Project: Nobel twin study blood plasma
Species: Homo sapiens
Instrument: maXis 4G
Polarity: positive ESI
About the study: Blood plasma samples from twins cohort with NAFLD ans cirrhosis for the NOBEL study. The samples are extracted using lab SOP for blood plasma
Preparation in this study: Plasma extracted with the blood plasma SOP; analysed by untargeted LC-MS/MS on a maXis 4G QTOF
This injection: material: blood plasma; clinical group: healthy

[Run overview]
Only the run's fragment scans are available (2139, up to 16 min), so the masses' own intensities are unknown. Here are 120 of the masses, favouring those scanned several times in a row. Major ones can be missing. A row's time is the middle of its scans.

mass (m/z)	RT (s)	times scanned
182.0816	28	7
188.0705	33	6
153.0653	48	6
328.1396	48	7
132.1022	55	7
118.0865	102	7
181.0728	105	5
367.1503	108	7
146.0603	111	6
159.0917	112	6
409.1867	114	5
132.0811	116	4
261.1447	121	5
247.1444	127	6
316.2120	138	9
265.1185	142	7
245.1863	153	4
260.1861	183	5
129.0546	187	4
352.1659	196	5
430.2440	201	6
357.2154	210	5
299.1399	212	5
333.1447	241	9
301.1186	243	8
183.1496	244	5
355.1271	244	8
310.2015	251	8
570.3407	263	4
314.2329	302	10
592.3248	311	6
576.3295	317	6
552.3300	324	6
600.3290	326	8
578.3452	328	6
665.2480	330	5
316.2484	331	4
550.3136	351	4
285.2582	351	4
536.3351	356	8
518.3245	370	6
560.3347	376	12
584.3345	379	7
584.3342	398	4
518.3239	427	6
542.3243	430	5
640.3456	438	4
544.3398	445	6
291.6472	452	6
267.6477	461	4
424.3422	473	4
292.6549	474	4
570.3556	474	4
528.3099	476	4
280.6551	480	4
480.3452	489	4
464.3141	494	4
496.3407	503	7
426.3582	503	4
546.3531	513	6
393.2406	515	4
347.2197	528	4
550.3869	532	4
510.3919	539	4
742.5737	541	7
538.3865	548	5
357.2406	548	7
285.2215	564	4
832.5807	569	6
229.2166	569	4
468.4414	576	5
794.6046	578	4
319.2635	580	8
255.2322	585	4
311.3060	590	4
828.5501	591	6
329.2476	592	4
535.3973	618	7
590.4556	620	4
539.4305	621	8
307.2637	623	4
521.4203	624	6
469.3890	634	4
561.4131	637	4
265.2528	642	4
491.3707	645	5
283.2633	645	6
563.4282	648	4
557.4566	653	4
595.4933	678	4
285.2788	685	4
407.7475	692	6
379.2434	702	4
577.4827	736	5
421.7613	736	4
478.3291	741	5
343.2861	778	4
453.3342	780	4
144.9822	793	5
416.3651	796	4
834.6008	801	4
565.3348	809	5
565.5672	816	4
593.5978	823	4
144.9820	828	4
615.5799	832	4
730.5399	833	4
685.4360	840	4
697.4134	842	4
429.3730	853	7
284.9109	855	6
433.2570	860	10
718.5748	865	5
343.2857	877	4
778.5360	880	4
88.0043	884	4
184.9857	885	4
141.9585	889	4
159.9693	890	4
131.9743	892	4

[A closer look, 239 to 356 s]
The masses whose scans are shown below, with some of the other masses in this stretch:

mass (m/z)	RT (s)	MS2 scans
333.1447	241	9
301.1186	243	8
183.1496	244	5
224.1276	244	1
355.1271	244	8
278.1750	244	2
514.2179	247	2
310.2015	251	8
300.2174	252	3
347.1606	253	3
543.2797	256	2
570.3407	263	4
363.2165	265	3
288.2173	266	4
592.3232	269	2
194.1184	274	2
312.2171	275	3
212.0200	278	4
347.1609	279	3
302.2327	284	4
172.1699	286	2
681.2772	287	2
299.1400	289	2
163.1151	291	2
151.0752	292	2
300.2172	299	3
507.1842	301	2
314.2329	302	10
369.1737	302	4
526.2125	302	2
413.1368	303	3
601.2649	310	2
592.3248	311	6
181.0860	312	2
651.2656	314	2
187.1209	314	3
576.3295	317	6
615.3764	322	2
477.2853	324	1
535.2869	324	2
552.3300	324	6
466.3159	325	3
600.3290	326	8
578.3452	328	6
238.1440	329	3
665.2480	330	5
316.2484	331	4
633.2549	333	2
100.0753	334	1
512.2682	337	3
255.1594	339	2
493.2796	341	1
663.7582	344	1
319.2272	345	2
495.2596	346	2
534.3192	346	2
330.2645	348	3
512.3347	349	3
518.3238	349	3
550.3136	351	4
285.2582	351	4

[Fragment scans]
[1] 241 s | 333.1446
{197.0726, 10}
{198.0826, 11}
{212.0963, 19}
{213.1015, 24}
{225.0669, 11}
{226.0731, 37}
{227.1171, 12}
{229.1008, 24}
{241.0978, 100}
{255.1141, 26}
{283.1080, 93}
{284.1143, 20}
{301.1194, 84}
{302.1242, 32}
C17H21N2O5+; most likely C17H20N2O5 as [M+H]+. No structure assigned.
Peak formulas, by exact mass: 213.1015 C13H13N2O+ loss of C4H8O4; 226.0731 C13H10N2O2+•; 227.1171 C14H15N2O+ loss of C3H6O4; 241.0978 C14H13N2O2+ loss of C3H8O3; 283.1080 C16H15N2O3+; 301.1194 C16H17N2O4+ loss of CH4O

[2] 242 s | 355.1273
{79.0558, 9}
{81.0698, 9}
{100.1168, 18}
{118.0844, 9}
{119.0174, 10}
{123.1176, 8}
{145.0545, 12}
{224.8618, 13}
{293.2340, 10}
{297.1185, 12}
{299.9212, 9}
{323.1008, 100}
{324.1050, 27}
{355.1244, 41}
Comes out with scan 1, and the two masses fit one molecule, C17H20N2O5, as [M+H]+ there and [M+Na]+ here. The ion is then C17H20N2NaO5+.
Peak formulas, by exact mass: 81.0698 C6H9+; 123.1176 C9H15+; 323.1008 C16H16N2NaO4+ loss of CH4O; 355.1244 C17H20N2NaO5+ precursor

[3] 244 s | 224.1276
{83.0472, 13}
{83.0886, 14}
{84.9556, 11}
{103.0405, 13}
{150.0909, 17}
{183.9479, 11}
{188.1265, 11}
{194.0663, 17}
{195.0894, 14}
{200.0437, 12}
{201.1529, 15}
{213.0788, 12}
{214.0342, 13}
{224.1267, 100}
Ion formula probably C12H18NO3+. A better scan would help confirm this.

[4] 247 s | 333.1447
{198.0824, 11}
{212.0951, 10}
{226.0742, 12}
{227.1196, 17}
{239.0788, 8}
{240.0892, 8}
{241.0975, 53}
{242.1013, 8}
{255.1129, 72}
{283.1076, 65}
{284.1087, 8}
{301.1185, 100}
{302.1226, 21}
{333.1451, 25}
C17H21N2O5+; most likely C17H20N2O5 as [M+H]+. No structure assigned.
Peak formulas, by exact mass: 226.0742 C13H10N2O2+•; 241.0975 C14H13N2O2+ loss of C3H8O3; 255.1129 C15H15N2O2+ loss of C2H6O3; 283.1076 C16H15N2O3+; 301.1185 C16H17N2O4+ loss of CH4O; 333.1451 C17H21N2O5+ precursor

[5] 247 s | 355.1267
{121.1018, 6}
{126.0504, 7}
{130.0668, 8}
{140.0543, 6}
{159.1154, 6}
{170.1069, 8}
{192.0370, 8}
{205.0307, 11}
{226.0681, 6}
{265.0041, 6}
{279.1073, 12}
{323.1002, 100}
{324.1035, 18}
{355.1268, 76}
Appears at about the same time as scan 1, and the two masses fit one molecule, C17H20N2O5, as [M+H]+ there and [M+Na]+ here. So this ion is probably C17H20N2NaO5+.
Peak formulas, by exact mass: 121.1018 C9H13+; 226.0681 C8H13NNaO5+ loss of C9H7N; 323.1002 C16H16N2NaO4+ loss of CH4O; 355.1268 C17H20N2NaO5+ precursor

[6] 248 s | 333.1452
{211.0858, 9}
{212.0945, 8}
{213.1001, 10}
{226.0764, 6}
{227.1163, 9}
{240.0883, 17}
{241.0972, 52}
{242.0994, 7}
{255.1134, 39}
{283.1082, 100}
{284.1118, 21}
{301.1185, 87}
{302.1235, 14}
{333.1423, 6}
C17H21N2O5+; most likely C17H20N2O5 as [M+H]+. No structure assigned.
Peak formulas, by exact mass: 211.0858 C13H11N2O+ loss of C4H10O4; 240.0883 C14H12N2O2+•; 241.0972 C14H13N2O2+ loss of C3H8O3; 255.1134 C15H15N2O2+ loss of C2H6O3; 283.1082 C16H15N2O3+; 301.1185 C16H17N2O4+ loss of CH4O; 333.1423 C17H21N2O5+ precursor

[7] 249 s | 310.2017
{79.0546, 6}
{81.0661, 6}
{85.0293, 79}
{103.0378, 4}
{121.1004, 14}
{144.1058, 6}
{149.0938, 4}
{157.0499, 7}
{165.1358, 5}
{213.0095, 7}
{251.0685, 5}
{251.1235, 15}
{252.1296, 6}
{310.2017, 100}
The ion is C17H28NO4+. Class: Fatty Acyls.
Peak formulas, by exact mass: 79.0546 C6H7+; 85.0293 C4H5O2+; 121.1004 C9H13+ loss of C8H15NO4; 157.0499 C7H9O4+ loss of C10H19N; 310.2017 C17H28NO4+ precursor

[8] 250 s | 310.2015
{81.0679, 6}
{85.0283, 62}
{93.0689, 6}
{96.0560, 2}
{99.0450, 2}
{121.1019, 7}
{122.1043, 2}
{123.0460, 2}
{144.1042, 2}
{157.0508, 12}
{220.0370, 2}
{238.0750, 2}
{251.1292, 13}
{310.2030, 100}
The ion is C17H28NO4+. Class: Fatty Acyls.
Peak formulas, by exact mass: 85.0283 C4H5O2+; 93.0689 C7H9+; 121.1019 C9H13+ loss of C8H15NO4; 310.2030 C17H28NO4+ precursor

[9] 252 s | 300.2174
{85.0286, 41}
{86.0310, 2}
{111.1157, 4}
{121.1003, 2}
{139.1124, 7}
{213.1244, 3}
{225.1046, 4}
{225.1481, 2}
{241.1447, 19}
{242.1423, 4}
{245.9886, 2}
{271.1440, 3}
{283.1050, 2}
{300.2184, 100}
The ion is C16H30NO4+. Class: Fatty Acyls.
Peak formulas, by exact mass: 85.0286 C4H5O2+; 121.1003 C9H13+ loss of C7H17NO4; 139.1124 C9H15O+ loss of C7H15NO3; 225.1481 C13H21O3+ loss of C3H9NO; 300.2184 C16H30NO4+ precursor

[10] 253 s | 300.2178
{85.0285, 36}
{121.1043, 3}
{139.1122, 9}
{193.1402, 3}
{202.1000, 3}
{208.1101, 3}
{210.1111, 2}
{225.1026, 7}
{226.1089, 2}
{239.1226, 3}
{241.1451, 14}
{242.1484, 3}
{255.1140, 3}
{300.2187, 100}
The ion is C16H30NO4+. Class: Fatty Acyls.
Peak formulas, by exact mass: 85.0285 C4H5O2+; 139.1122 C9H15O+ loss of C7H15NO3; 300.2187 C16H30NO4+ precursor

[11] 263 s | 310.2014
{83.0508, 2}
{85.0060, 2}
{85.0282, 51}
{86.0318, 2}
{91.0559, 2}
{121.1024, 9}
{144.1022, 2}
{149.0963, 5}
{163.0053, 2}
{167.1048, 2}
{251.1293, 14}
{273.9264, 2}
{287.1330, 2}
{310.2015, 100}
[M+H]+ of CAR 10:3, C17H27NO4 (rule-based lipid annotation).
Peak formulas, by exact mass: 85.0282 C4H5O2+; 149.0963 C10H13O+ loss of C7H15NO3; 310.2015 C17H28NO4+ precursor

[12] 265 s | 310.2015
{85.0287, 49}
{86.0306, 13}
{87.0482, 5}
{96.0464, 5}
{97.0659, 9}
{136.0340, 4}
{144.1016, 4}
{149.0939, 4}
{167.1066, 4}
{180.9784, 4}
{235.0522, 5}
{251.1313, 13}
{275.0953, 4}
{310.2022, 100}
The ion is C17H28NO4+. Class: Fatty Acyls.
Peak formulas, by exact mass: 85.0287 C4H5O2+; 144.1016 C7H14NO2+ loss of C10H14O2; 167.1066 C10H15O2+ loss of C7H13NO2; 310.2022 C17H28NO4+ precursor

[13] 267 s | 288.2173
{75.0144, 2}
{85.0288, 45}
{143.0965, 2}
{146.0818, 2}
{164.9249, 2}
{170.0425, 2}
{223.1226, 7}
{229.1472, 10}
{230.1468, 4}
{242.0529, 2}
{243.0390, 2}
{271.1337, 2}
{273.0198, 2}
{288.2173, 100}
The ion is C15H30NO4+. Class: Fatty Acyls.
Peak formulas, by exact mass: 85.0288 C4H5O2+; 146.0818 C6H12NO3+ loss of C9H18O; 288.2173 C15H30NO4+ precursor

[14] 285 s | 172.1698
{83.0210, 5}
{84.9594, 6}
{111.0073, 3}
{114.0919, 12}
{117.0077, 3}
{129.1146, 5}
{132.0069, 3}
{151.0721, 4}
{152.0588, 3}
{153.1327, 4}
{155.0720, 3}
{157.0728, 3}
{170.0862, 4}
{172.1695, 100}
C10H22NO+; most likely C10H21NO as [M+H]+. No structure assigned.

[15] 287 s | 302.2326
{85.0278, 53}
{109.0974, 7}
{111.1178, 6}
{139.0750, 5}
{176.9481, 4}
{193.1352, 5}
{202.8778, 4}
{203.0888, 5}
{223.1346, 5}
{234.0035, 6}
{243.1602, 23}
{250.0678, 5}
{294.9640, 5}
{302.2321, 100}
The ion is C16H32NO4+. Class: Fatty Acyls.
Peak formulas, by exact mass: 85.0278 C4H5O2+; 111.1178 C8H15+ loss of C8H17NO4; 139.0750 C8H11O2+; 243.1602 C13H23O4+ loss of C3H9N; 302.2321 C16H32NO4+ precursor

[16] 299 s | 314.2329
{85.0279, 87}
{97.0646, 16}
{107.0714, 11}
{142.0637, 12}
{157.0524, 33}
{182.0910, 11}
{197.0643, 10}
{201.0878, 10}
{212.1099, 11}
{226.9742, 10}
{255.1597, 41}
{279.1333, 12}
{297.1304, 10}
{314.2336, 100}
acylcarnitine; CAR 10:1; C17H31NO4; [M+H]+.
Peak formulas, by exact mass: 85.0279 C4H5O2+; 97.0646 C6H9O+; 255.1597 C14H23O4+ loss of C3H9N; 314.2336 C17H32NO4+ precursor

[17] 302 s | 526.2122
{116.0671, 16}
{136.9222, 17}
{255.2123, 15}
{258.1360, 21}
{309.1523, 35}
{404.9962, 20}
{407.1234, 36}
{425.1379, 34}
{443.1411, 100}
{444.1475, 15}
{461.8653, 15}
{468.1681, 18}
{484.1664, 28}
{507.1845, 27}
Mass differences fit C3H6 to 484.1664.

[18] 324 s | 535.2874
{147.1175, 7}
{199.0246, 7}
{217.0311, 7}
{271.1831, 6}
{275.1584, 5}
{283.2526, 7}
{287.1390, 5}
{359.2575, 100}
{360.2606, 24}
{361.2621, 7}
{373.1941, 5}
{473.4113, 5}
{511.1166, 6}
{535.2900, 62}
Ion formula probably C27H44NaO9+.
Peak formulas, by exact mass: 147.1175 C11H15+; 199.0246 C8H7O6+; 217.0311 C6H10NaO7+; 359.2575 C23H35O3+ loss of C4H9NaO6; 535.2900 C27H44NaO9+ precursor

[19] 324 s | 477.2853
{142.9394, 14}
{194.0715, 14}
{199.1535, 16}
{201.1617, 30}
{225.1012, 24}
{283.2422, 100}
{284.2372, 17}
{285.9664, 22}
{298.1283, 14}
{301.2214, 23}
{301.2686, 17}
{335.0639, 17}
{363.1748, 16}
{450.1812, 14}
Ion formula probably C27H41O7+. Much of the strong signal is not assigned to this ion.

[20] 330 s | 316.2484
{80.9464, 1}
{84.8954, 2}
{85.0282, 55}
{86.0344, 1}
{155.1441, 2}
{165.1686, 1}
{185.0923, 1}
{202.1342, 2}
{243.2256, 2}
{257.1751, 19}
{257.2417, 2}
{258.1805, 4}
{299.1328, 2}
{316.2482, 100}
The ion is C17H34NO4+. Class: Fatty Acyls. A better scan would help confirm this.
Peak formulas, by exact mass: 85.0282 C4H5O2+; 257.1751 C14H25O4+ loss of C3H9N; 316.2482 C17H34NO4+ precursor

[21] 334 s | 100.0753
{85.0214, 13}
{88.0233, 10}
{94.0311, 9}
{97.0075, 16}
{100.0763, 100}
Ion formula probably C5H10NO+. Possibly formed in the source.

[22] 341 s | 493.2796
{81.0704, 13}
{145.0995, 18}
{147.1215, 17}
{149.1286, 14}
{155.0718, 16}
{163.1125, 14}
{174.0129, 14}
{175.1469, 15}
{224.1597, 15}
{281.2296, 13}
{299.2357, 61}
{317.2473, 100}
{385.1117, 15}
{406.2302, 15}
Ion formula probably C27H41O8+.

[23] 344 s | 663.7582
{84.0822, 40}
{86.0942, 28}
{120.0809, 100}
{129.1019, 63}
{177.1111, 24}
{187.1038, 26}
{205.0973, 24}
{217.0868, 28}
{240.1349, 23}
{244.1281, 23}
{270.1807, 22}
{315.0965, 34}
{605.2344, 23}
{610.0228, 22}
Low-mass fragments fit 120.0809 C8H10N+.

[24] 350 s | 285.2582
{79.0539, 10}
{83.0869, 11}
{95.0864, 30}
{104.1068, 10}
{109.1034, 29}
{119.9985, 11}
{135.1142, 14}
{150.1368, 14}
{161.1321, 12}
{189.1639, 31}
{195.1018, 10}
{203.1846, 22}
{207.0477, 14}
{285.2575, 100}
Low-mass fragments fit 161.1321 C12H17+, 79.0539 C6H7+.

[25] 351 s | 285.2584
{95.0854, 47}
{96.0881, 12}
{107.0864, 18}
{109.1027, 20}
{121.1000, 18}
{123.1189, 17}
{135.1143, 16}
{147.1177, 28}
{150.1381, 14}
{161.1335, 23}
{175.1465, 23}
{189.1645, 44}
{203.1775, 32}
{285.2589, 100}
Ion formula probably C21H33+.

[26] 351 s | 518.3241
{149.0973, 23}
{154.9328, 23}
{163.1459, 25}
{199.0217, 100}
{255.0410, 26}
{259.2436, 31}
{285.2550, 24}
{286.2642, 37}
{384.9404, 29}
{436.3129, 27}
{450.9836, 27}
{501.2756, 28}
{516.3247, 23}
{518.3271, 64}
Ion formula probably C26H49NO7P+. A better scan would help confirm this.

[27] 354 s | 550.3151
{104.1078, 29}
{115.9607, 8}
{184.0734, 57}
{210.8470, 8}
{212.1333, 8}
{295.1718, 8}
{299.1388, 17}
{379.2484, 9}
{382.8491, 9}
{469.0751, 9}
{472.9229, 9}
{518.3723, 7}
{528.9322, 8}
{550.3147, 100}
Ion formula probably C26H49NO9P+.

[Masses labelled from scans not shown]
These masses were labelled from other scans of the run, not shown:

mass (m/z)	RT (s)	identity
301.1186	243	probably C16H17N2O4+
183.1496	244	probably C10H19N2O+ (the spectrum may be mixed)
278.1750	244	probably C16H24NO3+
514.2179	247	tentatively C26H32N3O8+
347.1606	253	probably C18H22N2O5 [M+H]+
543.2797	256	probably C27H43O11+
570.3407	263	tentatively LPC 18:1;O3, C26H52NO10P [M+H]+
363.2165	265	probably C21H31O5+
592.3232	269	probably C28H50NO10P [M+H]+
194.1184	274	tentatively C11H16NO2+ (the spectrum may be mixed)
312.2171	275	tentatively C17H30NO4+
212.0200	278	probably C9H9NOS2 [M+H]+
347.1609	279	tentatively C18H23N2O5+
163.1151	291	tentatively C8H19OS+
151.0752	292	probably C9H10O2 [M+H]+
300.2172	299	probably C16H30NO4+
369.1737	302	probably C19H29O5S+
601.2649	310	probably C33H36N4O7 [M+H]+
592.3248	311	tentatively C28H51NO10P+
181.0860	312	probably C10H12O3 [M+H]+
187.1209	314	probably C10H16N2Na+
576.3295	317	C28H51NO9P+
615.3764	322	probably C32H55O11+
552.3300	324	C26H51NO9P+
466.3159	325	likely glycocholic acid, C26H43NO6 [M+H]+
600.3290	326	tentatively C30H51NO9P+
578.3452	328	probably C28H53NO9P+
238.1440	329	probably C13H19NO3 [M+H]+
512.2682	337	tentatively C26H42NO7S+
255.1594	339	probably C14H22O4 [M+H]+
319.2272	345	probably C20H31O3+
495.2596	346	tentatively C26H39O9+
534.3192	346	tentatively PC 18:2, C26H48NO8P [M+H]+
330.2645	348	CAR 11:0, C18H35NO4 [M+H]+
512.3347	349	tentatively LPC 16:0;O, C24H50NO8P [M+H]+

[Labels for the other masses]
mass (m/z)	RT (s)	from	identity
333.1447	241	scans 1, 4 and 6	probably C17H20N2O5 [M+H]+
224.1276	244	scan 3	tentatively C12H18NO3+
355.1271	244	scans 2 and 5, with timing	probably [M+Na]+ of the molecule that gives 333.1447 (C17H20N2O5)
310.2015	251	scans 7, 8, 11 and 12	CAR 10:3, C17H27NO4 [M+H]+
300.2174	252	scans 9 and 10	C16H30NO4+
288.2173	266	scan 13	C15H30NO4+
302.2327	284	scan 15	C16H32NO4+
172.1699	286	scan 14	probably C10H21NO [M+H]+
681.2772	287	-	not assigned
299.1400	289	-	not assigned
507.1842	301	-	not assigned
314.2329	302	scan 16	CAR 10:1, C17H31NO4 [M+H]+
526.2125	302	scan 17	not assigned
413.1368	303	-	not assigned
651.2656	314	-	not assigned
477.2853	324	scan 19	tentatively C27H41O7+ (the spectrum may be mixed)
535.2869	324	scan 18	tentatively C27H44NaO9+
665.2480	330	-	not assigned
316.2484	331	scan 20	probably C17H34NO4+
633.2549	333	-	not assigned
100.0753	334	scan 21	tentatively C5H10NO+
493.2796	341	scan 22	tentatively C27H41O8+
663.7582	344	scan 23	not assigned
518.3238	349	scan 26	tentatively C26H49NO7P+
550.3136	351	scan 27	tentatively C26H49NO9P+
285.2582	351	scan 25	tentatively C21H33+

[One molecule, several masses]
- At 241 s, 2 masses probably come from one molecule, C17H20N2O5: 333.1447 [M+H]+ and 355.1271 [M+Na]+.